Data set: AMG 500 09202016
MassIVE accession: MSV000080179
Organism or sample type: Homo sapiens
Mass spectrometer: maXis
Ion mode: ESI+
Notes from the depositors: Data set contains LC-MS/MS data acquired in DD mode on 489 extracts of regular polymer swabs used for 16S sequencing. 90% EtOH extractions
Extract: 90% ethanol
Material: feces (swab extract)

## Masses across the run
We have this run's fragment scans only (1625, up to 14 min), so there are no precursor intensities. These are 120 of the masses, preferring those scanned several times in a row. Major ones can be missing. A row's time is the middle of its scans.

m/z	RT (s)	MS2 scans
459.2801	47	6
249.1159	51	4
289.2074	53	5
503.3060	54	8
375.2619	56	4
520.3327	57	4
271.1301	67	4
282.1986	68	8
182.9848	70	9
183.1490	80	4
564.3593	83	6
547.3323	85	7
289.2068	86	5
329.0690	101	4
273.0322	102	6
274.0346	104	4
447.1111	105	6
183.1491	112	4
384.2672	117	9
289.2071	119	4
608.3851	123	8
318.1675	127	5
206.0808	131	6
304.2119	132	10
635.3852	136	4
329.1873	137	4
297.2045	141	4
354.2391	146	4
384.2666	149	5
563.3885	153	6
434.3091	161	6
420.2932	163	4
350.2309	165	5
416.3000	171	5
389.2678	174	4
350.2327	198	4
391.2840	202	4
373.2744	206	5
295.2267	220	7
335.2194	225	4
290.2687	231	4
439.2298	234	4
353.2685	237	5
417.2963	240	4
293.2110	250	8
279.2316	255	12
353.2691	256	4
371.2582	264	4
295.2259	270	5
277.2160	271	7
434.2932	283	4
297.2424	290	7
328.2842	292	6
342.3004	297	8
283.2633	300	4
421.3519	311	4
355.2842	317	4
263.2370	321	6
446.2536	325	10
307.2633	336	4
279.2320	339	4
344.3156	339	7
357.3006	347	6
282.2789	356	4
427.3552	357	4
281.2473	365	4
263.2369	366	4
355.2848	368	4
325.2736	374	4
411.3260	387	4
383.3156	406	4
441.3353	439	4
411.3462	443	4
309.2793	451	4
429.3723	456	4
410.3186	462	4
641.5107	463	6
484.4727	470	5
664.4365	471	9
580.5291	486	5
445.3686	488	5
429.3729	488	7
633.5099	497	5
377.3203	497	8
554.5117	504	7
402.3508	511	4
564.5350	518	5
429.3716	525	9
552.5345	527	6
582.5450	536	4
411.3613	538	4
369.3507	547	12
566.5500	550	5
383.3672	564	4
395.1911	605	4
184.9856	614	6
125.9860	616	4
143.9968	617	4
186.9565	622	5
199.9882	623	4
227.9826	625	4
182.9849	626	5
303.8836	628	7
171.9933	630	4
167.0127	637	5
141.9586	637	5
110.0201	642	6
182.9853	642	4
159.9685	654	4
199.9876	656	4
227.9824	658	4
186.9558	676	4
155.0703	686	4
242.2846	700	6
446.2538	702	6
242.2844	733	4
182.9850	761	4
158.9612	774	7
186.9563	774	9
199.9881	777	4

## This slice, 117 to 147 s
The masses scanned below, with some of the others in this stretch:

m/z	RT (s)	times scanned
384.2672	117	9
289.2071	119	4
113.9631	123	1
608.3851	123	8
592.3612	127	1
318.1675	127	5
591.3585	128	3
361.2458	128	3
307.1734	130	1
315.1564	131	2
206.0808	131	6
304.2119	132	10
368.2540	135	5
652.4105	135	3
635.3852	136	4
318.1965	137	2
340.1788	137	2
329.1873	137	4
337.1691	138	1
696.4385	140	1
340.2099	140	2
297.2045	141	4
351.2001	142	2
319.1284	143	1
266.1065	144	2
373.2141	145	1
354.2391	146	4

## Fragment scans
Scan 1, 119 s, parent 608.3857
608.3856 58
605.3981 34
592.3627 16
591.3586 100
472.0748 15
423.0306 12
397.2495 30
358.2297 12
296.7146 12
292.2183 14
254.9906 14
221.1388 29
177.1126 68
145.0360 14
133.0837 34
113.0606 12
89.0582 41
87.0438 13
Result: Likely HO-PEG13-OH, OCCOCCOCCOCCOCCOCCOCCOCCOCCOCCOCCOCCOCCO (C26H54O14, [M+NH4]+).

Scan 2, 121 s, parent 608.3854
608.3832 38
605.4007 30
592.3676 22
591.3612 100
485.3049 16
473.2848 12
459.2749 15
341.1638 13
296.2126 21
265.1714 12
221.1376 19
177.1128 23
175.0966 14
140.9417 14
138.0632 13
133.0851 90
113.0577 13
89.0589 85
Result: Likely HO-PEG13-OH, OCCOCCOCCOCCOCCOCCOCCOCCOCCOCCOCCOCCOCCO (C26H54O14, [M+NH4]+). (p = 0.85). Likely class: Organooxygen compounds.
Annotated peaks: m/z 608.3832 C26H58NO14+ precursor; m/z 591.3612 C26H55O14+; m/z 296.2126 C21H28O+•; m/z 221.1376 C10H21O5+ (*CCOCCOCCOCCOCCO); m/z 177.1128 C8H17O4+ (*CCOCCOCCOCCO); m/z 175.0966 C8H15O4+; m/z 133.0851 C6H13O3+ (*CCOCCOCCO); m/z 89.0589 C4H9O2+ (*CCOCCO)
Ranked candidates for C26H54O14 [M+NH4]+: HO-PEG13-OH, OCCOCCOCCOCCOCCOCCOCCOCCOCCOCCOCCOCCOCCO, p=0.85; something else, p=0.15

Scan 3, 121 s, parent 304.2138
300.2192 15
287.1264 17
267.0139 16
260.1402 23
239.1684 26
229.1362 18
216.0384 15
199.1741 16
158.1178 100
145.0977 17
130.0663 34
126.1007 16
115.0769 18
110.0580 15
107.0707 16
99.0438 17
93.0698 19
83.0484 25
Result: Small ions: 158.1178 C8H16NO2+, 107.0707 C4H11O3+, 93.0698 C7H9+.

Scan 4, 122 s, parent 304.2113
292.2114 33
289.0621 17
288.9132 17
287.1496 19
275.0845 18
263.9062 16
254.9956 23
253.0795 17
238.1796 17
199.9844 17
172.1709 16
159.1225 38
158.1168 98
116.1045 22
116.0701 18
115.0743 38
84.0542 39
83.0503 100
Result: Small ions: 116.0701 C5H10NO2+.

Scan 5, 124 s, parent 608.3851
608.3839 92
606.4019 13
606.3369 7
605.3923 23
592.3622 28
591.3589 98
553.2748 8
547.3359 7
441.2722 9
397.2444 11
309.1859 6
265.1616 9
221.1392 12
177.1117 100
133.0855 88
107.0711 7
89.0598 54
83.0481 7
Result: Likely HO-PEG13-OH, OCCOCCOCCOCCOCCOCCOCCOCCOCCOCCOCCOCCOCCO (C26H54O14, [M+NH4]+). (p = 0.82). Likely class: Organooxygen compounds.
Annotated peaks: m/z 608.3839 C26H58NO14+ precursor; m/z 591.3589 C26H55O14+; m/z 309.1859 C21H25O2+; m/z 221.1392 C10H21O5+ (*CCOCCOCCOCCOCCO); m/z 177.1117 C8H17O4+ (*CCOCCOCCOCCO); m/z 133.0855 C6H13O3+ (*CCOCCOCCO); m/z 107.0711 C4H11O3+ (*OCCOCCO); m/z 89.0598 C4H9O2+ (*CCOCCO); m/z 83.0481 C5H7O+
Ranked candidates for C26H54O14 [M+NH4]+: HO-PEG13-OH, OCCOCCOCCOCCOCCOCCOCCOCCOCCOCCOCCOCCOCCO, p=0.82; something else, p=0.18

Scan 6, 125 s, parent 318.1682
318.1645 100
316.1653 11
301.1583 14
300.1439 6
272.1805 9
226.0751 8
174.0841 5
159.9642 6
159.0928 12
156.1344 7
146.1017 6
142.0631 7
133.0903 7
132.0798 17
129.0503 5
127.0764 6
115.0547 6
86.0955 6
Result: Small ions: 132.0798 C9H10N+, 115.0547 C9H7+, 86.0955 C5H12N+. Possible markers: 86.0955 (leucine or isoleucine immonium).

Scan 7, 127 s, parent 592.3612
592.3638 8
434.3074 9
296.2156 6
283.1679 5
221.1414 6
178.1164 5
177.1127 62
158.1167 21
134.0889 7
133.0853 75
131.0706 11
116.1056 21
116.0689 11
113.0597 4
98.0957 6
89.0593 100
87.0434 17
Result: [M+H]+ of C26H54O14; best candidate, uncertain: HO-PEG13-OH, OCCOCCOCCOCCOCCOCCOCCOCCOCCOCCOCCOCCOCCO. The selected precursor is its M+1 isotope peak. (p = 0.69)

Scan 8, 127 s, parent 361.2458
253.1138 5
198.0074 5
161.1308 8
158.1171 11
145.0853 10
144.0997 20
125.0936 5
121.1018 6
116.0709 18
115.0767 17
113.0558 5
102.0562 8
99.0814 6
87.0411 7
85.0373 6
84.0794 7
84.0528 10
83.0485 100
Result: Small ions: 121.1018 C9H13+, 116.0709 C5H10NO2+.

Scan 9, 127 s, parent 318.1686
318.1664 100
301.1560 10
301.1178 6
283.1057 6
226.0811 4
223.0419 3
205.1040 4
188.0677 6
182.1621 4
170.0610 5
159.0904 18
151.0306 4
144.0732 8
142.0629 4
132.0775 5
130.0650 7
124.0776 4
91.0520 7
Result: Small ions: 130.0650 C9H8N+. Possible markers: 130.0650 (indole methylene).

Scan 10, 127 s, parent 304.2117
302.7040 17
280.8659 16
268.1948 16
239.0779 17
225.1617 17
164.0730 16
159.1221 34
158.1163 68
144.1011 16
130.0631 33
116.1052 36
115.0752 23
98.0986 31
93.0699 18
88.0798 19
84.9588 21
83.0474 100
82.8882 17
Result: Ion formula probably C15H30NO5+. Much of the strong signal is not assigned to this ion.

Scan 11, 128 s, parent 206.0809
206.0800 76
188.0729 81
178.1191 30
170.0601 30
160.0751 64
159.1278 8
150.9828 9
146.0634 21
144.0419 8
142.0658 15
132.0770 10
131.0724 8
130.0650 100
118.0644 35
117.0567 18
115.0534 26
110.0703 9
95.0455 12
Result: Likely Indolelactic acid, O=C(O)C(O)Cc1c[nH]c2ccccc12 (C11H11NO3, [M+H]+). (p = 0.86). Likely class: Indoles and derivatives.
Annotated peaks: m/z 206.0800 C11H12NO3+ precursor; m/z 170.0601 C11H8NO+; m/z 160.0751 C10H10NO+; m/z 142.0658 C10H8N+; m/z 130.0650 C9H8N+ indolylmethyl (quinolinium); m/z 118.0644 C8H8N+ (*c1c[nH]c2ccccc12); m/z 117.0567 C8H7N+•; m/z 115.0534 C9H7+
Ranked candidates for C11H11NO3 [M+H]+: Indolelactic acid, O=C(O)C(O)Cc1c[nH]c2ccccc12, p=0.86; something else, p=0.14

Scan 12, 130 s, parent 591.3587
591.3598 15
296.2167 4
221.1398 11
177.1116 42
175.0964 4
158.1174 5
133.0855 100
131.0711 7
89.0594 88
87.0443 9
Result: Elutes with scan 1, and the two masses fit one molecule, C26H54O14, as [M+NH4]+ there and [M+H]+ here. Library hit: HO-PEG13-OH; C26H54O14; [M+H]+; OCCOCCOCCOCCOCCOCCOCCOCCOCCOCCOCCOCCOCCO.
Annotated peaks: m/z 591.3598 C26H55O14+ precursor; m/z 177.1116 C8H17O4+ (*CCOCCOCCOCCO); m/z 175.0964 C8H15O4+; m/z 133.0855 C6H13O3+ (*CCOCCOCCO); m/z 131.0711 C6H11O3+; m/z 89.0594 C4H9O2+ (*CCOCCO); m/z 87.0443 C4H7O2+

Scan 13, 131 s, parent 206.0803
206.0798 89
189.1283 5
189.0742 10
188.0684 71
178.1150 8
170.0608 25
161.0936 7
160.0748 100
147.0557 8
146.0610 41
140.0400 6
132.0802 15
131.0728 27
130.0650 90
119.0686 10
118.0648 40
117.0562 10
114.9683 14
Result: C11H11NO3, seen as [M+H]+. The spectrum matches Indolelactic acid, OC(Cc1c[nH]c2ccccc12)C(=O)O (MSI level 2). Stereochemistry is not determined. (Organoheterocyclic compounds > Indoles and derivatives).
Annotated peaks: m/z 206.0798 C11H12NO3+ precursor; m/z 170.0608 C11H8NO+; m/z 160.0748 C10H10NO+; m/z 132.0802 C9H10N+ (*Cc1c[nH]c2ccccc12); m/z 131.0728 C9H9N+•; m/z 130.0650 C9H8N+ indolylmethyl (quinolinium); m/z 118.0648 C8H8N+ (*c1c[nH]c2ccccc12)

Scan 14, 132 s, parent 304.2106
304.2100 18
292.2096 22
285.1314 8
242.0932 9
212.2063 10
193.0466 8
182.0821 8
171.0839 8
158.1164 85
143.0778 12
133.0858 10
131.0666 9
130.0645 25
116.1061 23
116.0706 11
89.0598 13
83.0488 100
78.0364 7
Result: Ion formula probably C15H30NO5+. (p = 0.53).
Annotated peaks: m/z 304.2100 C15H30NO5+ precursor; m/z 158.1164 C8H16NO2+; m/z 133.0858 C6H13O3+; m/z 130.0645 C9H8N+; m/z 116.1061 C6H14NO+; m/z 116.0706 C5H10NO2+; m/z 89.0598 C4H9O2+; m/z 83.0488 C5H7O+

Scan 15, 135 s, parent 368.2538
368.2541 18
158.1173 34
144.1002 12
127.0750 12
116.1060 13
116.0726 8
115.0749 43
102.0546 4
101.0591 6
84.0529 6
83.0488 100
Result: Candidate ion formulas, none certain: C19H34N3O4+ 0.38.

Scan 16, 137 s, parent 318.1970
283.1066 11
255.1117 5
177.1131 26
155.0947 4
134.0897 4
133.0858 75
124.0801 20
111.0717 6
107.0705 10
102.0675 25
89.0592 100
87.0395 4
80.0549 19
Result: Small ions: 107.0705 C4H11O3+, 89.0592 C4H9O2+. Possible markers: 89.0592 (polyethylene glycol unit).

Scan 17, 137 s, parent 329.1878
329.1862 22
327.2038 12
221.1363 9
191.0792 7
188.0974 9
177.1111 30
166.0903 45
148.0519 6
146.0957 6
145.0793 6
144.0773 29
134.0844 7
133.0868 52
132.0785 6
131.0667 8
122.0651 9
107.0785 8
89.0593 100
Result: Ion formula probably C19H25N2O3+. A better scan would help confirm this.

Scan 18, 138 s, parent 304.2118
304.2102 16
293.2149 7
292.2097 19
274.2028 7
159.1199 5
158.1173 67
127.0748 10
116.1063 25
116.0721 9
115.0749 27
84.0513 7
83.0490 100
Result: Ion formula probably C15H30NO5+. (p = 0.53).
Annotated peaks: m/z 304.2102 C15H30NO5+ precursor; m/z 158.1173 C8H16NO2+; m/z 127.0748 C7H11O2+; m/z 116.1063 C6H14NO+; m/z 115.0749 C6H11O2+; m/z 83.0490 C5H7O+

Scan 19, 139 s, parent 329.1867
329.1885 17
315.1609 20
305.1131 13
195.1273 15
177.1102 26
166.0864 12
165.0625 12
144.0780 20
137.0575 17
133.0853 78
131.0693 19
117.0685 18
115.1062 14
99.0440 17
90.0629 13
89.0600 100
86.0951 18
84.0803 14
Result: Ion formula probably C19H25N2O3+. A better scan would help confirm this. (p = 0.59).
Annotated peaks: m/z 329.1885 C19H25N2O3+ precursor; m/z 166.0864 C9H12NO2+; m/z 131.0693 C6H11O3+; m/z 117.0685 C9H9+; m/z 99.0440 C5H7O2+; m/z 86.0951 C5H12N+; m/z 84.0803 C5H10N+

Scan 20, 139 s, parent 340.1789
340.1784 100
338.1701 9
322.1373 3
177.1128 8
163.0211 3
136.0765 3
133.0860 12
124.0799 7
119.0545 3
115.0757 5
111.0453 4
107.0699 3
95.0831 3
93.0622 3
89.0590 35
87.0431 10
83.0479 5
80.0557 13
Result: Small ions: 136.0765 C8H10NO+, 133.0860 C6H13O3+, 115.0757 C6H11O2+, 107.0699 C4H11O3+, 89.0590 C4H9O2+, 87.0431 C4H7O2+. Possible markers: 133.0860 (polyethylene glycol unit), 89.0590 (polyethylene glycol unit).

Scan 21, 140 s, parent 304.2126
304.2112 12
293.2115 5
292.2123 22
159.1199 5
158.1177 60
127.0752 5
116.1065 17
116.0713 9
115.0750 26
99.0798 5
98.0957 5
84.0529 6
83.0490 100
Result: Ion formula probably C15H30NO5+. (p = 0.53).
Annotated peaks: m/z 304.2112 C15H30NO5+ precursor; m/z 158.1177 C8H16NO2+; m/z 127.0752 C7H11O2+; m/z 116.1065 C6H14NO+; m/z 116.0713 C5H10NO2+; m/z 115.0750 C6H11O2+; m/z 99.0798 C6H11O+; m/z 98.0957 C6H12N+; m/z 83.0490 C5H7O+

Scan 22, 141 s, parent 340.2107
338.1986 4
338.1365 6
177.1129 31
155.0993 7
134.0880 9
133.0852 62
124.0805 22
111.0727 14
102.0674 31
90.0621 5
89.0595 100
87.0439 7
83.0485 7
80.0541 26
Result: Ion formula probably C18H30NO5+. A better scan would help confirm this. (p = 0.68).
Annotated peaks: m/z 87.0439 C4H7O2+; m/z 83.0485 C5H7O+

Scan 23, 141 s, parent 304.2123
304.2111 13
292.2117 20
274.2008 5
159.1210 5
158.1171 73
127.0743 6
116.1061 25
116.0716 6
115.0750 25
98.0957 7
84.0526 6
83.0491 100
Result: Ion formula probably C15H30NO5+. (p = 0.53).
Annotated peaks: m/z 304.2111 C15H30NO5+ precursor; m/z 274.2008 C14H28NO4+; m/z 158.1171 C8H16NO2+; m/z 127.0743 C7H11O2+; m/z 116.1061 C6H14NO+; m/z 115.0750 C6H11O2+; m/z 98.0957 C6H12N+; m/z 83.0491 C5H7O+

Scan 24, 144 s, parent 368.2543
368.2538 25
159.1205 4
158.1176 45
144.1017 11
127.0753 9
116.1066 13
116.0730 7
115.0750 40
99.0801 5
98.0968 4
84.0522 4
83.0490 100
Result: Small ions: 158.1176 C8H16NO2+. Candidate ion formulas, none certain: C19H34N3O4+ 0.42.

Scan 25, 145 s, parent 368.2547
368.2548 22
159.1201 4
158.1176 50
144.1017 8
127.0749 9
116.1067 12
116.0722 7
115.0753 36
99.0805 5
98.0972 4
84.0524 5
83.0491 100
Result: Small ions: 158.1176 C8H16NO2+. Candidate ion formulas, none certain: C19H34N3O4+ 0.37.

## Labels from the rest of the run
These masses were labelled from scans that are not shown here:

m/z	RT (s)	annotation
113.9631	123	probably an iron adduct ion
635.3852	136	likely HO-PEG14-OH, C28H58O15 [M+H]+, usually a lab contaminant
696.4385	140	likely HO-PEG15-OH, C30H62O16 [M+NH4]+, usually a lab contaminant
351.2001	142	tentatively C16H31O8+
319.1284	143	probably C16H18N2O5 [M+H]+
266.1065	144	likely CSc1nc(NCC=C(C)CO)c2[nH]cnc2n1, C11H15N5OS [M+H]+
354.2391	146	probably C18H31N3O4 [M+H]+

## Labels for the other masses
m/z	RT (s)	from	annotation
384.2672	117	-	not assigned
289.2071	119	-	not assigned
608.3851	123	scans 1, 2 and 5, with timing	probably [M+NH4]+ of the molecule that gives 591.3585 (putatively HO-PEG13-OH), usually a lab contaminant
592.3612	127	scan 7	perhaps an isotope peak of C26H55O14+
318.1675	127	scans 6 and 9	not assigned
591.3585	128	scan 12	putatively HO-PEG13-OH, C26H54O14 [M+H]+, usually a lab contaminant
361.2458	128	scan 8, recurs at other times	not assigned (perhaps background, or a peak's tail)
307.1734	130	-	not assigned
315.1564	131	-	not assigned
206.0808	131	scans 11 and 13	likely Indolelactic acid, C11H11NO3 [M+H]+
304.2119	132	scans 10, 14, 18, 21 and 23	tentatively C15H30NO5+ (the spectrum may be mixed)
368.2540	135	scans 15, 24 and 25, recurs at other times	not assigned (perhaps background, or a peak's tail)
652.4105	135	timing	probably [M+NH4]+ of the molecule that gives 635.3852 (likely HO-PEG14-OH), usually a lab contaminant
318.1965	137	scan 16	not assigned
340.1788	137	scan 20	not assigned
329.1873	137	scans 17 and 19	tentatively C19H25N2O3+
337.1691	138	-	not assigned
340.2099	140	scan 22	tentatively C18H30NO5+
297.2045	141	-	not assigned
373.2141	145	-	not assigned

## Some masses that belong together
- At 128 s, 2 masses probably come from one molecule, putatively HO-PEG13-OH (C26H54O14), usually a lab contaminant: 591.3585 [M+H]+ and 608.3851 [M+NH4]+.
- At 136 s, 2 masses probably come from one molecule, likely HO-PEG14-OH (C28H58O15), usually a lab contaminant: 635.3852 [M+H]+ and 652.4105 [M+NH4]+.